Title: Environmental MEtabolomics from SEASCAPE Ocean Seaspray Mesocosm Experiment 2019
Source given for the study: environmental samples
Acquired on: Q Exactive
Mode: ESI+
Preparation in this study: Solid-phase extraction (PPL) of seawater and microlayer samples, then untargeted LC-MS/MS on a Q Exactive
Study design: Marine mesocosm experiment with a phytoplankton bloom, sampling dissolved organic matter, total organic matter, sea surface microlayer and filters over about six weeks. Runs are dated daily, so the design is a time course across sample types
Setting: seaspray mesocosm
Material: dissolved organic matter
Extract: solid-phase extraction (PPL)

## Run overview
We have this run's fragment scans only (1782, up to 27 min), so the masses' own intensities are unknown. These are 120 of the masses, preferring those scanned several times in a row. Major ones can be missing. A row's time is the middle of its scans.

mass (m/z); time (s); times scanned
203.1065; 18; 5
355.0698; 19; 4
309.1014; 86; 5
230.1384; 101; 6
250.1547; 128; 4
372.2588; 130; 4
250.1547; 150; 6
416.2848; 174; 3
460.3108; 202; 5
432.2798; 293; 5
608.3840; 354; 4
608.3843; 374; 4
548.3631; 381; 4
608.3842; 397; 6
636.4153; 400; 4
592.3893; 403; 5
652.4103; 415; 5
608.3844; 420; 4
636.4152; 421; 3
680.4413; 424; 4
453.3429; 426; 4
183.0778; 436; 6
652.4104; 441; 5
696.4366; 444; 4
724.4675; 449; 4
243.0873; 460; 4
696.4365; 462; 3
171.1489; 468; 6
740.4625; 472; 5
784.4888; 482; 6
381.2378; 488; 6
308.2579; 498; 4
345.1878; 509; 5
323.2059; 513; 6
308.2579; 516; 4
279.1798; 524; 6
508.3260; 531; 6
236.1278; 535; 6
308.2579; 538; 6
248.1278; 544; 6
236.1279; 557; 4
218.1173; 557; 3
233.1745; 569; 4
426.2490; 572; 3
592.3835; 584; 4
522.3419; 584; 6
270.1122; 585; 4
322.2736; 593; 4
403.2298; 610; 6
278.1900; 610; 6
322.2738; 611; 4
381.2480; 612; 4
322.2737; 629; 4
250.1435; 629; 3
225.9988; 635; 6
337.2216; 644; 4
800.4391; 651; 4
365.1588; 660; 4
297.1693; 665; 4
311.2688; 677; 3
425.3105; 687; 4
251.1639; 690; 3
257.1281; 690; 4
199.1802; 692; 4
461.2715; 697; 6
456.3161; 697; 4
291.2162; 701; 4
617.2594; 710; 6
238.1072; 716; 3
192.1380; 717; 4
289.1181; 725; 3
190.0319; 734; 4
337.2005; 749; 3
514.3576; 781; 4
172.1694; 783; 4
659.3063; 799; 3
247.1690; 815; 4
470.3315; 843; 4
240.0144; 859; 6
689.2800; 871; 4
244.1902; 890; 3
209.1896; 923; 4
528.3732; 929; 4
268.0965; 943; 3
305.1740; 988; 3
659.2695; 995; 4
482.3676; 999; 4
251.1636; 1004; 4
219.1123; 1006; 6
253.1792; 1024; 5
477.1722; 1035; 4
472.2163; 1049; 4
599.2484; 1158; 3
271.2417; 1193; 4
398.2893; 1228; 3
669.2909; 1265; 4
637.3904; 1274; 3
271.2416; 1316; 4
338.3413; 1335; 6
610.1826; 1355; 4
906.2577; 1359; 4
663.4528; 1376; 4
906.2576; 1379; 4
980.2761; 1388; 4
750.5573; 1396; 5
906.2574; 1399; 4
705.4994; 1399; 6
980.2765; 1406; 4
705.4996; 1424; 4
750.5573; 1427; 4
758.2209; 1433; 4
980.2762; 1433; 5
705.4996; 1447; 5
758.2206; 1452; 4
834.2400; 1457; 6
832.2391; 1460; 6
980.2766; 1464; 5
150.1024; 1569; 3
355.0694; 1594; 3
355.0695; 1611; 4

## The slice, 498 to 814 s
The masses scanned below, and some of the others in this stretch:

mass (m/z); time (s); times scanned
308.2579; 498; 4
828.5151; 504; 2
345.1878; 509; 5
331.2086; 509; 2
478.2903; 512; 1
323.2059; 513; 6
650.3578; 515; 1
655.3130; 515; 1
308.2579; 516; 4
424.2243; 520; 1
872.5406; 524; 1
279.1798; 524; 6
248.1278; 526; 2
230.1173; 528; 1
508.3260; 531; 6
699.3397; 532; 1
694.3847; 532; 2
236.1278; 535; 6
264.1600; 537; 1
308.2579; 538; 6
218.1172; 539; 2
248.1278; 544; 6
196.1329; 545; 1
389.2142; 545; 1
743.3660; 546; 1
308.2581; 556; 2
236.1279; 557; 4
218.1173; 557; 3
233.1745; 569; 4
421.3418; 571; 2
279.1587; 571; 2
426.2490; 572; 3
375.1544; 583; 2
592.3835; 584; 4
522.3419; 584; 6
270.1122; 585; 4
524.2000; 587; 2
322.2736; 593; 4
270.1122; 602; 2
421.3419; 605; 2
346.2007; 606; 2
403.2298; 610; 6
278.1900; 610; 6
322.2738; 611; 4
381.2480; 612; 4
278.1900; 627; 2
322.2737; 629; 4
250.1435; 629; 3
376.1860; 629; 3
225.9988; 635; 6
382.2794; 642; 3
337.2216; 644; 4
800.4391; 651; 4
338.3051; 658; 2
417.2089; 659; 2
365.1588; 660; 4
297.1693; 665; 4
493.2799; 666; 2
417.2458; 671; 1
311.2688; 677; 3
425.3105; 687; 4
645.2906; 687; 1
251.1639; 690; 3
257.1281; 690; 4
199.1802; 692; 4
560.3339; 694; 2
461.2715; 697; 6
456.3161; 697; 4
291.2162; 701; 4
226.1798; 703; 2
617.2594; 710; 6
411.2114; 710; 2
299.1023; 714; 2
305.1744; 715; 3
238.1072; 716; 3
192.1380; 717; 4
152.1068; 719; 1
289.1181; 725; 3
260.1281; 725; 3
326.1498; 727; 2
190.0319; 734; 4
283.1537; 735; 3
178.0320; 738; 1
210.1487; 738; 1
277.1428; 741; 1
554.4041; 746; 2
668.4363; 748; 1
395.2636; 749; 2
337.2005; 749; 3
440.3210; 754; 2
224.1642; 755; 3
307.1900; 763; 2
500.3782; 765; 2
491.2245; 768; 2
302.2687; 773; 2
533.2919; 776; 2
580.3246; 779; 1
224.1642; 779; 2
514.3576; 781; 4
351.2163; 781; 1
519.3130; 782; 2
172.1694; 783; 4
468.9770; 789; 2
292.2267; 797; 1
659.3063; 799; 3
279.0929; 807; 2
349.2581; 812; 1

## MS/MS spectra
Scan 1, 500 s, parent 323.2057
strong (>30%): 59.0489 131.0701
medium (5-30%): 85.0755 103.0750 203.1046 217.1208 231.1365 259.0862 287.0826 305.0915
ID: Ion C15H31O7+, likely [M+H]+ of C15H30O7; structure open. (p = 0.82).
Peak assignments: 131.0701 = C6H11O3+; 103.0750 = C5H11O2+; 59.0489 = C3H7O+
Candidates for C15H30O7 [M+H]+, with the chance of each: CC(O)COC(C)COC(C)COC(C)COC(C)C(=O)O (in silico) 0.14; none of these 0.86

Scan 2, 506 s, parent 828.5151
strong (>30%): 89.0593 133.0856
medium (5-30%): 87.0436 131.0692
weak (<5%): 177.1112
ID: [M+NH4]+ of C36H74O19, probably OCCOCCOCCOCCOCCOCCOCCOCCOCCOCCOCCOCCOCCOCCOCCOCCOCCOCCO. (p = 0.70). Likely class: Organooxygen compounds.
Peak assignments: 133.0856 = C6H13O3+ from *CCOCCOCCO; 131.0692 = C6H11O3+; 89.0593 = C4H9O2+ from *CCOCCO; 87.0436 = C4H7O2+
Candidates for C36H74O19 [M+NH4]+, with the chance of each: OCCOCCOCCOCCOCCOCCOCCOCCOCCOCCOCCOCCOCCOCCOCCOCCOCCOCCO 0.70; none of these 0.30

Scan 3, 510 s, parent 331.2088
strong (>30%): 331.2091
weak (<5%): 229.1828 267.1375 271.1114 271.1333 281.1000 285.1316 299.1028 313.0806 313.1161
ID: Composition C15H32NaO6+; not identified further. Another ion of the same compound would help confirm this.

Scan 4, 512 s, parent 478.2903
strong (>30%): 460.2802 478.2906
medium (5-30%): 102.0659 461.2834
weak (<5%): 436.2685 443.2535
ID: Ion C25H40N3O6+, likely [M+H]+ of C25H39N3O6; structure open. (p = 0.88).
Peak assignments: 478.2906 = C25H40N3O6+ precursor; 460.2802 = C25H38N3O5+ loss of H2O; 443.2535 = C25H35N2O5+ loss of H2O + NH3; 102.0659 = C3H8N3O+

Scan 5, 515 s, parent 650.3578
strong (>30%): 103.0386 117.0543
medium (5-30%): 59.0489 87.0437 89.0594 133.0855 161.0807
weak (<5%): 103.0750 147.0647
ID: [M+NH4]+ of C27H52O16, probably COC(=O)COCCOCCOCCOCCOCCOCCOCCOCCOCCOCCOCCOCC(=O)O. (p = 0.71).
Peak assignments: 161.0807 = C7H13O4+ from *CCOCCOCC(=O)OC; 147.0647 = C6H11O4+; 133.0855 = C6H13O3+; 117.0543 = C5H9O3+ from *CCOCC(=O)OC; 103.0750 = C5H11O2+; 103.0386 = C4H7O3+; 89.0594 = C4H9O2+; 87.0437 = C4H7O2+; 59.0489 = C3H7O+
Candidates for C27H52O16 [M+NH4]+, with the chance of each: COC(=O)COCCOCCOCCOCCOCCOCCOCCOCCOCCOCCOCCOCC(=O)O 0.71; none of these 0.29

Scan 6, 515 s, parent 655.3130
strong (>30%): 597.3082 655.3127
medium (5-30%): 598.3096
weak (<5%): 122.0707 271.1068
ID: Appears at about the same time as scan 5, and together they fit one molecule, C27H52O16, as [M+NH4]+ there and [M+Na]+ here. Tentatively COC(=O)COCCOCCOCCOCCOCCOCCOCCOCCOCCOCCOCCOCC(=O)O (C27H52O16, [M+Na]+). (p = 0.65). Likely class: Carboxylic acids and derivatives. Another ion of the same compound would help confirm this.
Peak assignments: 655.3127 = C27H52NaO16+ precursor; 597.3082 = C25H50NaO14+ loss of C2H2O2

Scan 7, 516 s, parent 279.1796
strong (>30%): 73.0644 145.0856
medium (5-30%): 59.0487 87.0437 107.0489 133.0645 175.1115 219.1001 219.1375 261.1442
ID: Ion C13H27O6+, likely [M+H]+ of C13H26O6; structure open. (p = 0.85).
Peak assignments: 175.1115 = C12H15O+; 145.0856 = C7H13O3+; 133.0645 = C9H9O+; 107.0489 = C7H7O+; 87.0437 = C4H7O2+; 73.0644 = C4H9O+; 59.0487 = C3H7O+

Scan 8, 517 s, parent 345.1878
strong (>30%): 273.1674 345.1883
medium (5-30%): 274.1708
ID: This mass peaks at the same time as that of scan 1, and the two masses fit one molecule, C15H30O7, as [M+H]+ there and [M+Na]+ here. So this ion is probably C15H30NaO7+.
Peak assignments: 345.1883 = C15H30NaO7+ precursor; 273.1674 = C12H26NaO5+ loss of C3H4O2
Candidates for C15H30O7 [M+Na]+, with the chance of each: CC(O)COC(C)COC(C)COC(C)COCCC(=O)O 0.22; CC(O)COC(C)COC(C)COC(C)COC(C)C(=O)O (in silico) 0.12; CCCCOCCOCCOCCOCCOCCC(=O)O 0.07; none of these 0.59

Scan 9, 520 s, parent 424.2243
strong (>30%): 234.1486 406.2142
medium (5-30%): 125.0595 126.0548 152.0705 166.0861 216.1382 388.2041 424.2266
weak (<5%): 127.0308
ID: Ion C23H35ClNO4+, likely [M+H]+ of C23H34ClNO4; structure open. (p = 0.91).
Peak assignments: 424.2266 = C23H35ClNO4+ precursor; 406.2142 = C23H33ClNO3+ loss of H2O; 388.2041 = C23H31ClNO2+ loss of 2 H2O; 234.1486 = C14H20NO2+; 216.1382 = C14H18NO+; 166.0861 = C9H12NO2+; 152.0705 = C8H10NO2+; 127.0308 = C7H8Cl+; 126.0548 = C6H8NO2+; 125.0595 = C7H9O2+

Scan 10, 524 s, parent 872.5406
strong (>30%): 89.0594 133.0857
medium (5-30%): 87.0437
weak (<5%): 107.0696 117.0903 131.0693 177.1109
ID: [M+NH4]+ of C38H78O20, probably OCCOCCOCCOCCOCCOCCOCCOCCOCCOCCOCCOCCOCCOCCOCCOCCOCCOCCOCCO. (p = 0.73).
Peak assignments: 177.1109 = C8H17O4+ from *CCOCCOCCOCCO; 133.0857 = C6H13O3+ from *CCOCCOCCO; 107.0696 = C4H11O3+ from *OCCOCCO; 89.0594 = C4H9O2+ from *CCOCCO; 87.0437 = C4H7O2+
Candidates for C38H78O20 [M+NH4]+, with the chance of each: OCCOCCOCCOCCOCCOCCOCCOCCOCCOCCOCCOCCOCCOCCOCCOCCOCCOCCOCCO 0.73; none of these 0.27

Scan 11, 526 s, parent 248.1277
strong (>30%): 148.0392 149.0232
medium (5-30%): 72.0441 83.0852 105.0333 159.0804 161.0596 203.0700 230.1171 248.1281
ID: Tentatively 2-(cyclohexylcarbamoyl)benzoic acid, O=C(O)c1ccccc1C(=O)NC1CCCCC1 (C14H17NO3, [M+H]+). (p = 0.63).
Peak assignments: 248.1281 = C14H18NO3+ precursor; 230.1171 = C14H16NO2+ loss of H2O; 203.0700 = C12H11O3+ loss of C2H7N; 161.0596 = C10H9O2+ loss of C4H9NO; 159.0804 = C11H11O+ loss of C3H7NO2; 149.0232 = C8H5O3+ loss of C6H13N; 148.0392 = C8H6NO2+; 105.0333 = C7H5O+; 83.0852 = C6H11+; 72.0441 = C3H6NO+
Candidates for C14H17NO3 [M+H]+, with the chance of each: 2-(cyclohexylcarbamoyl)benzoic acid, O=C(O)c1ccccc1C(=O)NC1CCCCC1 0.63; none of these 0.37

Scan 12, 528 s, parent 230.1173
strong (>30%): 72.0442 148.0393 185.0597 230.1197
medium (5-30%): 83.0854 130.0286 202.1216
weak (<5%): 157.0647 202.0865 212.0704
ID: Appears at about the same time as scan 11, and the two masses fit one molecule, C14H17NO3, as [M+H]+ there and [M+H-H2O]+ here. That would make the ion C14H16NO2+.
Peak assignments: 230.1197 = C14H16NO2+ precursor; 202.1216 = C13H16NO+ loss of CO; 202.0865 = C12H12NO2+ loss of C2H4; 185.0597 = C12H9O2+ loss of C2H7N; 148.0393 = C8H6NO2+ loss of C6H10; 83.0854 = C6H11+; 72.0442 = C3H6NO+

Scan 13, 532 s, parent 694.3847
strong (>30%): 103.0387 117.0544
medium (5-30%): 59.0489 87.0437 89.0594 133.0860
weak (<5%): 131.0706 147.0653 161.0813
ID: Tentatively COC(=O)COCCOCCOCCOCCOCCOCCOCCOCCOCCOCCOCCOCCOCC(=O)O (C29H56O17, [M+NH4]+). (p = 0.62).
Peak assignments: 161.0813 = C7H13O4+; 147.0653 = C6H11O4+; 133.0860 = C6H13O3+; 117.0544 = C5H9O3+; 103.0387 = C4H7O3+; 89.0594 = C4H9O2+; 87.0437 = C4H7O2+; 59.0489 = C3H7O+
Candidates for C29H56O17 [M+NH4]+, with the chance of each: COC(=O)COCCOCCOCCOCCOCCOCCOCCOCCOCCOCCOCCOCCOCC(=O)O 0.62; none of these 0.38

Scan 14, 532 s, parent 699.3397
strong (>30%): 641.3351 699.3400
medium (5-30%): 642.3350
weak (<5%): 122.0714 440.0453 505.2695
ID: Comes out with scan 13, and together they fit one molecule, C29H56O17, as [M+NH4]+ there and [M+Na]+ here. So this ion is probably C29H56NaO17+.
Candidates for C29H56O17 [M+Na]+, with the chance of each: COC(=O)COCCOCCOCCOCCOCCOCCOCCOCCOCCOCCOCCOCCOCC(=O)O 0.32; none of these 0.68

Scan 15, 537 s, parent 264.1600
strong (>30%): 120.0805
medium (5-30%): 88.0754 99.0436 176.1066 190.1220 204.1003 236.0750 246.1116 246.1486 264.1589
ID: Ion C15H22NO3+, likely [M+H]+ of C15H21NO3; structure open. (p = 0.96).
Peak assignments: 264.1589 = C15H22NO3+ precursor; 246.1486 = C15H20NO2+ loss of H2O; 190.1220 = C12H16NO+ loss of C3H6O2; 176.1066 = C11H14NO+ loss of C4H8O2; 120.0805 = C8H10N+; 99.0436 = C5H7O2+; 88.0754 = C4H10NO+

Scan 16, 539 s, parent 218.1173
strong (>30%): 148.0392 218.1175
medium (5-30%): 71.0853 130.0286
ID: Composition C13H16NO2+; not identified further. (p = 1.00).
Peak assignments: 218.1175 = C13H16NO2+ precursor; 148.0392 = C8H6NO2+ loss of C5H10; 71.0853 = C5H11+
Candidates, with the chance of each: 2-pentylisoindole-1,3-dione, CCCCCN1C(=O)c2ccccc2C1=O as [M+H]+ 0.17; 2-(2,2-dimethylpropyl)isoindole-1,3-dione, CC(C)(C)CN1C(=O)c2ccccc2C1=O as [M+H]+ 0.05; 2-[(2S)-2-methylbutyl]isoindole-1,3-dione, CCC(C)CN1C(=O)c2ccccc2C1=O as [M+H]+ 0.05; 2-(3-methylbutyl)isoindole-1,3-dione, CC(C)CCN1C(=O)c2ccccc2C1=O as [M+H]+ 0.05; 2-(3-methylbutylcarbamoyl)benzoic acid, CC(C)CCNC(=O)c1ccccc1C(=O)O as [M+H-H2O]+ 0.03; none of these 0.65

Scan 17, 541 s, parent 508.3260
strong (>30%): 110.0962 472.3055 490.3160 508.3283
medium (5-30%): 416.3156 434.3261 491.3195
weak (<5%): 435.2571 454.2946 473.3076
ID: Composition C28H46NO7+; not identified further. (p = 0.99).
Peak assignments: 508.3283 = C28H46NO7+ precursor; 490.3160 = C28H44NO6+ loss of H2O; 472.3055 = C28H42NO5+ loss of 2 H2O; 434.3261 = C26H44NO4+ loss of C2H2O3; 416.3156 = C26H42NO3+ loss of C2H4O4; 110.0962 = C7H12N+

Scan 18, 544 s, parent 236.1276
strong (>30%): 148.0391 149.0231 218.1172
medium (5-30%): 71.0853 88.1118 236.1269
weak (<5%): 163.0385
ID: Ion C13H18NO3+, likely [M+H]+ of C13H17NO3; structure open. (p = 1.00). Likely class: Benzene and substituted derivatives.
Peak assignments: 236.1269 = C13H18NO3+ precursor; 218.1172 = C13H16NO2+ loss of H2O; 149.0231 = C8H5O3+ loss of C5H13N; 148.0391 = C8H6NO2+ loss of C5H12O; 88.1118 = C5H14N+; 71.0853 = C5H11+
Candidates for C13H17NO3 [M+H]+, with the chance of each: 2-(2-methylbutylcarbamoyl)benzoic acid, CCC(C)CNC(=O)c1ccccc1C(=O)O 0.20; 2-(3-methylbutylcarbamoyl)benzoic acid, CC(C)CCNC(=O)c1ccccc1C(=O)O 0.05; none of these 0.75

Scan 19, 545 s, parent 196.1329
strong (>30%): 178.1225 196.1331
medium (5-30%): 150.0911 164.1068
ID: Composition C11H18NO2+; not identified further. (p = 1.00).
Peak assignments: 196.1331 = C11H18NO2+ precursor; 178.1225 = C11H16NO+ loss of H2O; 164.1068 = C10H14NO+ loss of CH4O; 150.0911 = C9H12NO+ loss of C2H6O

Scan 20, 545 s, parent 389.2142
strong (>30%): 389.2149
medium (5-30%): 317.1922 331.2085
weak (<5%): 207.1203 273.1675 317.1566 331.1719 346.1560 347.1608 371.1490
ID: Ion C17H34NaO8+, likely [M+Na]+ of C17H34O8; structure open. (p = 0.87).
Peak assignments: 389.2149 = C17H34NaO8+ precursor; 331.2085 = C15H32NaO6+ loss of C2H2O2; 331.1719 = C14H28NaO7+ loss of C3H6O; 317.1922 = C14H30NaO6+ loss of C3H4O2; 317.1566 = C13H26NaO7+ loss of C4H8O; 273.1675 = C12H26NaO5+
Candidates for C17H34O8 [M+Na]+, with the chance of each: CCCCOCCOCCOCCOCCOCCOCCC(=O)O 0.23; CC(O)COC(C)COC(C)COC(C)COC(C)COCC(=O)O (in silico) 0.07; none of these 0.70

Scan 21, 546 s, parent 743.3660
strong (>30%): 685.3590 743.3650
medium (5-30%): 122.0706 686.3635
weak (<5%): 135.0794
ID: Ion C31H60NaO18+, likely [M+Na]+ of C31H60O18; structure open. Another ion of the same compound would help confirm this. (p = 0.90).
Peak assignments: 743.3650 = C31H60NaO18+ precursor; 685.3590 = C29H58NaO16+ loss of C2H2O2; 135.0794 = C9H11O+

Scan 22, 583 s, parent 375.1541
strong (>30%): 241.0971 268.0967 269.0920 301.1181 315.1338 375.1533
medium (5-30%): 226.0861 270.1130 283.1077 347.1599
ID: Ion C19H23N2O6+, likely [M+H]+ of C19H22N2O6; structure open. (p = 0.92).
Peak assignments: 375.1533 = C19H23N2O6+ precursor; 347.1599 = C18H23N2O5+ loss of CO; 315.1338 = C17H19N2O4+ loss of C2H4O2; 301.1181 = C16H17N2O4+ loss of C3H6O2; 283.1077 = C16H15N2O3+ loss of C3H8O3; 270.1130 = C16H16NO3+; 269.0920 = C15H13N2O3+; 268.0967 = C16H14NO3+; 241.0971 = C14H13N2O2+; 226.0861 = C14H12NO2+

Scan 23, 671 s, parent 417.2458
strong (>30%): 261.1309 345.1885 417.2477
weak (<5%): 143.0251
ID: Ion C19H38NaO8+, likely [M+Na]+ of C19H38O8; structure open. (p = 0.93).
Peak assignments: 417.2477 = C19H38NaO8+ precursor; 345.1885 = C15H30NaO7+ loss of C4H8O; 261.1309 = C10H22NaO6+

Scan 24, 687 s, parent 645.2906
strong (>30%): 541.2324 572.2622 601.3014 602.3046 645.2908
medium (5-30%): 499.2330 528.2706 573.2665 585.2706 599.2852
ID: Ion C35H41N4O8+, likely [M+H]+ of C35H40N4O8; structure open. (p = 0.92). Likely class: Tetrapyrroles and derivatives.
Peak assignments: 645.2908 = C35H41N4O8+ precursor; 601.3014 = C34H41N4O6+ loss of CO2; 599.2852 = C34H39N4O6+ loss of CH2O2; 585.2706 = C33H37N4O6+ loss of C2H4O2; 541.2324 = C32H33N2O6+; 499.2330 = C29H31N4O4+

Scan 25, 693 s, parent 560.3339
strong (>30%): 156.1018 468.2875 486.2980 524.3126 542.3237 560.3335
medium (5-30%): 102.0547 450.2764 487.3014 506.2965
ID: Formula C28H50NO8P ([M+H]+), rings plus double bonds: 5. No structure assigned.
Peak assignments: 560.3335 = C28H51NO8P+ precursor; 542.3237 = C28H49NO7P+ loss of H2O; 524.3126 = C28H47NO6P+ loss of 2 H2O; 486.2980 = C25H45NO6P+ loss of C3H6O2; 468.2875 = C25H43NO5P+ loss of C3H8O3; 450.2764 = C25H41NO4P+; 156.1018 = C8H14NO2+; 102.0547 = C4H8NO2+

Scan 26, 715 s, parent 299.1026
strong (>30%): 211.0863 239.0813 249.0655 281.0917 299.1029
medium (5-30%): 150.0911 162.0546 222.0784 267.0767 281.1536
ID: Ion C16H15N2O4+, likely [M+H]+ of C16H14N2O4; structure open. (p = 0.96). Likely class: Harmala alkaloids.
Peak assignments: 299.1029 = C16H15N2O4+ precursor; 281.0917 = C16H13N2O3+ loss of H2O; 267.0767 = C15H11N2O3+ loss of CH4O; 249.0655 = C15H9N2O2+; 239.0813 = C14H11N2O2+ loss of C2H4O2; 211.0863 = C13H11N2O+ loss of C3H4O3; 162.0546 = C9H8NO2+
Candidates for C16H14N2O4 [M+H]+, with the chance of each: COC(=O)C(O)CC(=O)c1nccc2c1[nH]c1ccccc12 (in silico) 0.15; none of these 0.85

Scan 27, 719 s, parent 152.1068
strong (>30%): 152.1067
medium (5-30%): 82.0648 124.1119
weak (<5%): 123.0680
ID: Ion C9H14NO+, likely [M+H]+ of C9H13NO; structure open. (p = 0.91).
Peak assignments: 152.1067 = C9H14NO+ precursor; 124.1119 = C8H14N+ loss of CO; 123.0680 = C7H9NO+•; 82.0648 = C5H8N+ loss of C4H6O

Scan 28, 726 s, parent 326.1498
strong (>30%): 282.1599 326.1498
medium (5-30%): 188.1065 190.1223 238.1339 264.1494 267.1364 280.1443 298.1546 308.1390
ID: Ion C18H20N3O3+, likely [M+H]+ of C18H19N3O3; structure open. (p = 0.95).
Peak assignments: 326.1498 = C18H20N3O3+ precursor; 308.1390 = C18H18N3O2+ loss of H2O; 298.1546 = C17H20N3O2+ loss of CO; 282.1599 = C17H20N3O+ loss of CO2; 280.1443 = C17H18N3O+ loss of CH2O2; 267.1364 = C16H17N3O+•; 264.1494 = C17H18N3+ loss of CH2O3; 238.1339 = C15H16N3+ loss of C3H4O3; 190.1223 = C12H16NO+; 188.1065 = C12H14NO+

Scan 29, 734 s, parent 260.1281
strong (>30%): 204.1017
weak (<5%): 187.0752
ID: Ion C15H18NO3+, likely [M+H]+ of C15H17NO3; structure open. (p = 0.98).
Peak assignments: 204.1017 = C12H14NO2+ loss of C3H4O

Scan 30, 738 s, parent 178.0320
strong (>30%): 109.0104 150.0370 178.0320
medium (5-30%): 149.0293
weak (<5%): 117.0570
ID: Ion C9H8NOS+, likely [M+H]+ of C9H7NOS; structure open. (p = 0.92). Likely class: Benzothiazoles.
Peak assignments: 178.0320 = C9H8NOS+ precursor; 150.0370 = C8H8NS+ loss of CO; 149.0293 = C8H7NS+•; 109.0104 = C6H5S+ loss of C3H3NO
Candidates for C9H7NOS [M+H]+, with the chance of each: 2-methyl-1,3-benzothiazole-5-carbaldehyde, Cc1nc2cc(C=O)ccc2s1 0.18; 2-methyl-1,3-benzothiazole-6-carbaldehyde, Cc1nc2ccc(C=O)cc2s1 0.08; 2-methyl-1,3-benzothiazole-7-carbaldehyde, Cc1nc2cccc(C=O)c2s1 0.03; none of these 0.71

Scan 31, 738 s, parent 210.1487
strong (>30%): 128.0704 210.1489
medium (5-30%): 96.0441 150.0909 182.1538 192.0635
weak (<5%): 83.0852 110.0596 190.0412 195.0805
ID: Composition C12H20NO2+; not identified further. (p = 1.00).
Peak assignments: 210.1489 = C12H20NO2+ precursor; 182.1538 = C11H20NO+ loss of CO; 150.0909 = C9H12NO+ loss of C3H8O; 128.0704 = C6H10NO2+ loss of C6H10; 110.0596 = C6H8NO+; 96.0441 = C5H6NO+; 83.0852 = C6H11+

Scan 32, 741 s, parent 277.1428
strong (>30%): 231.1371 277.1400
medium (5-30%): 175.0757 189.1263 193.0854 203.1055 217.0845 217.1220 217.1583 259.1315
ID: Composition C16H21O4+; not identified further. (p = 1.00).
Peak assignments: 277.1400 = C16H21O4+ precursor; 259.1315 = C16H19O3+ loss of H2O; 231.1371 = C15H19O2+ loss of CH2O2; 217.1220 = C14H17O2+ loss of C2H4O2; 203.1055 = C13H15O2+ loss of C3H6O2; 193.0854 = C11H13O3+ loss of C5H8O; 189.1263 = C13H17O+ loss of C3H4O3; 175.0757 = C11H11O2+

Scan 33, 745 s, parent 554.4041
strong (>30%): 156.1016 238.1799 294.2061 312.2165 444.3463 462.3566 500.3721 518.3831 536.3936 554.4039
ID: Composition C31H56NO7+; not identified further. (p = 0.91).
Peak assignments: 554.4039 = C31H56NO7+ precursor; 536.3936 = C31H54NO6+ loss of H2O; 518.3831 = C31H52NO5+ loss of 2 H2O; 500.3721 = C31H50NO4+ loss of 3 H2O; 462.3566 = C28H48NO4+ loss of C3H8O3; 444.3463 = C28H46NO3+; 312.2165 = C17H30NO4+; 294.2061 = C17H28NO3+; 238.1799 = C14H24NO2+; 156.1016 = C8H14NO2+

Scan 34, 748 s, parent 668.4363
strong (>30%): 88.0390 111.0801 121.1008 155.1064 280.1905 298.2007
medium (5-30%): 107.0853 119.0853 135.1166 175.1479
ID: Ion formula probably C36H62NO10+. (p = 0.85).
Peak assignments: 298.2007 = C16H28NO4+; 280.1905 = C16H26NO3+; 175.1479 = C13H19+; 155.1064 = C9H15O2+; 135.1166 = C10H15+; 121.1008 = C9H13+; 119.0853 = C9H11+; 111.0801 = C7H11O+; 107.0853 = C8H11+; 88.0390 = C3H6NO2+

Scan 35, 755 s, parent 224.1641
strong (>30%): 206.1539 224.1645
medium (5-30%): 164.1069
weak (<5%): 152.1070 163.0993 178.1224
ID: Ion C13H22NO2+, likely [M+H]+ of C13H21NO2; structure open. (p = 0.86).
Peak assignments: 224.1645 = C13H22NO2+ precursor; 206.1539 = C13H20NO+ loss of H2O; 178.1224 = C11H16NO+ loss of C2H6O; 164.1069 = C10H14NO+ loss of C3H8O

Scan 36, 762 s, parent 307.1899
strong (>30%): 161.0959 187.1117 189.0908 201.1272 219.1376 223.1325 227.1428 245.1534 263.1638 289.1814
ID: Composition C18H27O4+; not identified further. (p = 0.99).
Peak assignments: 263.1638 = C16H23O3+ loss of C2H4O; 245.1534 = C16H21O2+ loss of C2H6O2; 227.1428 = C16H19O+; 223.1325 = C13H19O3+ loss of C5H8O; 219.1376 = C14H19O2+ loss of C4H8O2; 201.1272 = C14H17O+; 189.0908 = C12H13O2+; 187.1117 = C13H15O+; 161.0959 = C11H13O+

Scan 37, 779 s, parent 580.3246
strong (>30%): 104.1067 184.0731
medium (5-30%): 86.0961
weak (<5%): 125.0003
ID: Fragments with one fitting formula: 104.1067 C5H14NO+, 86.0961 C5H12N+. Commonly read as 104.1067 (choline), though other structures fit. Candidate ion formulas, none certain: C34H46NO7+, score 0.45.

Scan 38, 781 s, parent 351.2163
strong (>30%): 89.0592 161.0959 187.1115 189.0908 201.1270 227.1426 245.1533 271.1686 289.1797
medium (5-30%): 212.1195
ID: Ion C20H31O5+, likely [M+H]+ of C20H30O5; structure open. (p = 0.85).
Peak assignments: 289.1797 = C18H25O3+ loss of C2H6O2; 271.1686 = C18H23O2+; 245.1533 = C16H21O2+; 201.1270 = C14H17O+; 189.0908 = C12H13O2+; 187.1115 = C13H15O+; 161.0959 = C11H13O+

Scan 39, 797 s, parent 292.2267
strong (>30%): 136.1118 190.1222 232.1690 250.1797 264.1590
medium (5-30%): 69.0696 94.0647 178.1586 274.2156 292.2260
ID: Ion C18H30NO2+, likely [M+H]+ of C18H29NO2; structure open. (p = 0.99).
Peak assignments: 292.2260 = C18H30NO2+ precursor; 274.2156 = C18H28NO+ loss of H2O; 250.1797 = C15H24NO2+ loss of C3H6; 232.1690 = C15H22NO+ loss of C3H8O; 190.1222 = C12H16NO+; 178.1586 = C12H20N+; 136.1118 = C9H14N+; 94.0647 = C6H8N+; 69.0696 = C5H9+
Candidates for C18H29NO2 [M+H]+, with the chance of each: CC(C)c1cccc(C(C)C)c1NC(=O)CCCCCO (in silico) 0.15; none of these 0.85

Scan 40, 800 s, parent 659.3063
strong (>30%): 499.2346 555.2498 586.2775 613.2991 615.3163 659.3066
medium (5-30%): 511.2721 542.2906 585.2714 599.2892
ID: Ion C36H43N4O8+, likely [M+H]+ of C36H42N4O8; structure open. (p = 0.90). Likely class: Tetrapyrroles and derivatives.
Peak assignments: 659.3066 = C36H43N4O8+ precursor; 615.3163 = C35H43N4O6+ loss of CO2; 542.2906 = C34H40NO5+; 511.2721 = C33H37NO4+•

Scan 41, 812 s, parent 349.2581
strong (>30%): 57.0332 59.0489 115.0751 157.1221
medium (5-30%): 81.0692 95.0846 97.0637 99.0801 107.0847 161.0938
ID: Composition C18H37O6+; not identified further. (p = 0.99).
Peak assignments: 157.1221 = C9H17O2+; 115.0751 = C6H11O2+; 107.0847 = C8H11+; 99.0801 = C6H11O+; 97.0637 = C6H9O+; 95.0846 = C7H11+; 81.0692 = C6H9+; 59.0489 = C3H7O+; 57.0332 = C3H5O+

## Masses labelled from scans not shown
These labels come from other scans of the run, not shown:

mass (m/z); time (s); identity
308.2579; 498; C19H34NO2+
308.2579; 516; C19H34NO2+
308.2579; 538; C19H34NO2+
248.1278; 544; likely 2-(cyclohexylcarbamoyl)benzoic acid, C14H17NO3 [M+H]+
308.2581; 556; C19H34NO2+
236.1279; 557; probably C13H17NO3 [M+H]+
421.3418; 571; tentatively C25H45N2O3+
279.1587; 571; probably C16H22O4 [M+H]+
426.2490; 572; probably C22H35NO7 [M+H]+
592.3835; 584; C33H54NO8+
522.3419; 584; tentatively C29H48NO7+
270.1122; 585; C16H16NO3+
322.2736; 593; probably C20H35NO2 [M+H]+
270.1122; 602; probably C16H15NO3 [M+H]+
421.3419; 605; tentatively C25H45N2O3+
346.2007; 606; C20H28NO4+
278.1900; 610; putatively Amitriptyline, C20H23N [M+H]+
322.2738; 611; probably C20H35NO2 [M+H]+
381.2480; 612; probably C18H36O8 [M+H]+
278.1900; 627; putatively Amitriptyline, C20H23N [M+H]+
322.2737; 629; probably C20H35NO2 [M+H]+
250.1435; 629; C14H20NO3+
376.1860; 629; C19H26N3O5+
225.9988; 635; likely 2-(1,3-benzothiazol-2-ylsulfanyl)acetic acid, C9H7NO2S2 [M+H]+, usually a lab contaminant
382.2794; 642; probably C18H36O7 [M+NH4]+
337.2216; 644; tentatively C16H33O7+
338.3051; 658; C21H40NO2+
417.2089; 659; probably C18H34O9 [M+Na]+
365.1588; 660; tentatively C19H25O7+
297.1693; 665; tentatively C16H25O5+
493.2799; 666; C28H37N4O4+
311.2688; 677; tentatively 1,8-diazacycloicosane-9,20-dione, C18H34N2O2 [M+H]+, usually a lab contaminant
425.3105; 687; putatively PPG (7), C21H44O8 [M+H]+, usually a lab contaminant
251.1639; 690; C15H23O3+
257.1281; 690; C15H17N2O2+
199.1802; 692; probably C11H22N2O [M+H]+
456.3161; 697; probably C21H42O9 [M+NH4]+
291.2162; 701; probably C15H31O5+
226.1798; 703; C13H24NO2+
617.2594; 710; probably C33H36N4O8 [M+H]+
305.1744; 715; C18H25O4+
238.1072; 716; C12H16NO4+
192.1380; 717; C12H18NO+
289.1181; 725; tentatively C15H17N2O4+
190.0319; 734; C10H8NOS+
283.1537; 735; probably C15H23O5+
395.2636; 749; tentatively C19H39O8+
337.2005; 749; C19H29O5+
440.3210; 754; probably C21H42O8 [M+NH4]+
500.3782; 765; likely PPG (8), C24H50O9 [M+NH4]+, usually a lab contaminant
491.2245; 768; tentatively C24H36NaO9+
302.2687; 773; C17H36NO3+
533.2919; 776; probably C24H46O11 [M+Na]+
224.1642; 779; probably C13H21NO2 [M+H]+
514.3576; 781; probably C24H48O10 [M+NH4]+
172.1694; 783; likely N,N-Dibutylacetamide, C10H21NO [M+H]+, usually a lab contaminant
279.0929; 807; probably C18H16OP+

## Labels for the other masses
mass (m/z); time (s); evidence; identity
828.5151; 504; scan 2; likely OCCOCCOCCOCCOCCOCCOCCOCCOCCOCCOCCOCCOCCOCCOCCOCCOCCOCCO, C36H74O19 [M+NH4]+, usually a lab contaminant
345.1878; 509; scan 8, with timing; probably [M+Na]+ of the molecule that gives 323.2059 (C15H30O7)
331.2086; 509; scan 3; probably C15H32NaO6+
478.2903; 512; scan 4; probably C25H39N3O6 [M+H]+
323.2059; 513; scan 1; probably C15H30O7 [M+H]+
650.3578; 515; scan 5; likely COC(=O)COCCOCCOCCOCCOCCOCCOCCOCCOCCOCCOCCOCC(=O)O, C27H52O16 [M+NH4]+, usually a lab contaminant
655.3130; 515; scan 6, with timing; probably [M+Na]+ of the molecule that gives 650.3578 (C27H52O16), usually a lab contaminant
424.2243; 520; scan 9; probably C23H34ClNO4 [M+H]+
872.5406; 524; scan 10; likely OCCOCCOCCOCCOCCOCCOCCOCCOCCOCCOCCOCCOCCOCCOCCOCCOCCOCCOCCO, C38H78O20 [M+NH4]+, usually a lab contaminant
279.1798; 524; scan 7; probably C13H26O6 [M+H]+
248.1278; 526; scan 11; tentatively 2-(cyclohexylcarbamoyl)benzoic acid, C14H17NO3 [M+H]+
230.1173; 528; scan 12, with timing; probably [M+H-H2O]+ of the molecule that gives 248.1278 (tentatively 2-(cyclohexylcarbamoyl)benzoic acid)
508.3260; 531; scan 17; C28H46NO7+
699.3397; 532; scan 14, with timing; probably [M+Na]+ of the molecule that gives 694.3847 (C29H56O17), usually a lab contaminant
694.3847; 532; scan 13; tentatively COC(=O)COCCOCCOCCOCCOCCOCCOCCOCCOCCOCCOCCOCCOCC(=O)O, C29H56O17 [M+NH4]+, usually a lab contaminant
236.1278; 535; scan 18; probably C13H17NO3 [M+H]+
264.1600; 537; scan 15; probably C15H21NO3 [M+H]+
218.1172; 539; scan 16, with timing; probably [M+H-H2O]+ of the molecule that gives 236.1278 (C13H17NO3)
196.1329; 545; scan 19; C11H18NO2+
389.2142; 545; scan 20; probably C17H34O8 [M+Na]+
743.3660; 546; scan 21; probably C31H60O18 [M+Na]+, in a PEG-type series, so probably a contaminant
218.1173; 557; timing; probably [M+H-H2O]+ of the molecule that gives 236.1279 (C13H17NO3)
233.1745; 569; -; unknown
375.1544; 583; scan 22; probably C19H22N2O6 [M+H]+
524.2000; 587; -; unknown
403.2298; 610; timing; probably [M+Na]+ of the molecule that gives 381.2480 (C18H36O8)
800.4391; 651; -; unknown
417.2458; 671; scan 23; probably C19H38O8 [M+Na]+
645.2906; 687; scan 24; probably C35H40N4O8 [M+H]+
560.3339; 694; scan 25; probably C28H50NO8P [M+H]+
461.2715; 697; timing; probably [M+Na]+ of the molecule that gives 456.3161 (C21H42O9)
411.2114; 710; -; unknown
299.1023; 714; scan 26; probably C16H14N2O4 [M+H]+
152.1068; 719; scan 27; probably C9H13NO [M+H]+
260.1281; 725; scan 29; probably C15H17NO3 [M+H]+
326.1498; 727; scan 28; probably C18H19N3O3 [M+H]+
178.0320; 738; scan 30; probably C9H7NOS [M+H]+
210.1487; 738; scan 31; C12H20NO2+
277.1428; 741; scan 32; C16H21O4+
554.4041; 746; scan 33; C31H56NO7+
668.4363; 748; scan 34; tentatively C36H62NO10+
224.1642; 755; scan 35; probably C13H21NO2 [M+H]+
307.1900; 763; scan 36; C18H27O4+
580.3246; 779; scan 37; unknown
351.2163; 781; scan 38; probably C20H30O5 [M+H]+
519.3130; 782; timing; probably [M+Na]+ of the molecule that gives 514.3576 (C24H48O10)
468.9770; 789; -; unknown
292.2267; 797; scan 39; probably C18H29NO2 [M+H]+
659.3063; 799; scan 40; probably C36H42N4O8 [M+H]+
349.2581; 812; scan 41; C18H37O6+

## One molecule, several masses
- At 513 s, 2 masses probably come from one molecule, C15H30O7: 323.2059 [M+H]+ and 345.1878 [M+Na]+.
- At 515 s, 2 masses probably come from one molecule, likely COC(=O)COCCOCCOCCOCCOCCOCCOCCOCCOCCOCCOCCOCC(=O)O (C27H52O16), usually a lab contaminant: 650.3578 [M+NH4]+ and 655.3130 [M+Na]+.
- At 526 s, 2 masses probably come from one molecule, tentatively 2-(cyclohexylcarbamoyl)benzoic acid (C14H17NO3): 248.1278 [M+H]+ and 230.1173 [M+H-H2O]+.
- At 532 s, 2 masses probably come from one molecule, tentatively COC(=O)COCCOCCOCCOCCOCCOCCOCCOCCOCCOCCOCCOCCOCC(=O)O (C29H56O17), usually a lab contaminant: 694.3847 [M+NH4]+ and 699.3397 [M+Na]+.
- At 535 s, 2 masses probably come from one molecule, C13H17NO3: 236.1278 [M+H]+ and 218.1172 [M+H-H2O]+.
- At 557 s, 2 masses probably come from one molecule, C13H17NO3: 236.1279 [M+H]+ and 218.1173 [M+H-H2O]+.
- At 612 s, 2 masses probably come from one molecule, C18H36O8: 381.2480 [M+H]+ and 403.2298 [M+Na]+.
- At 697 s, 2 masses probably come from one molecule, C21H42O9: 456.3161 [M+NH4]+ and 461.2715 [M+Na]+.
- At 781 s, 2 masses probably come from one molecule, C24H48O10: 514.3576 [M+NH4]+ and 519.3130 [M+Na]+.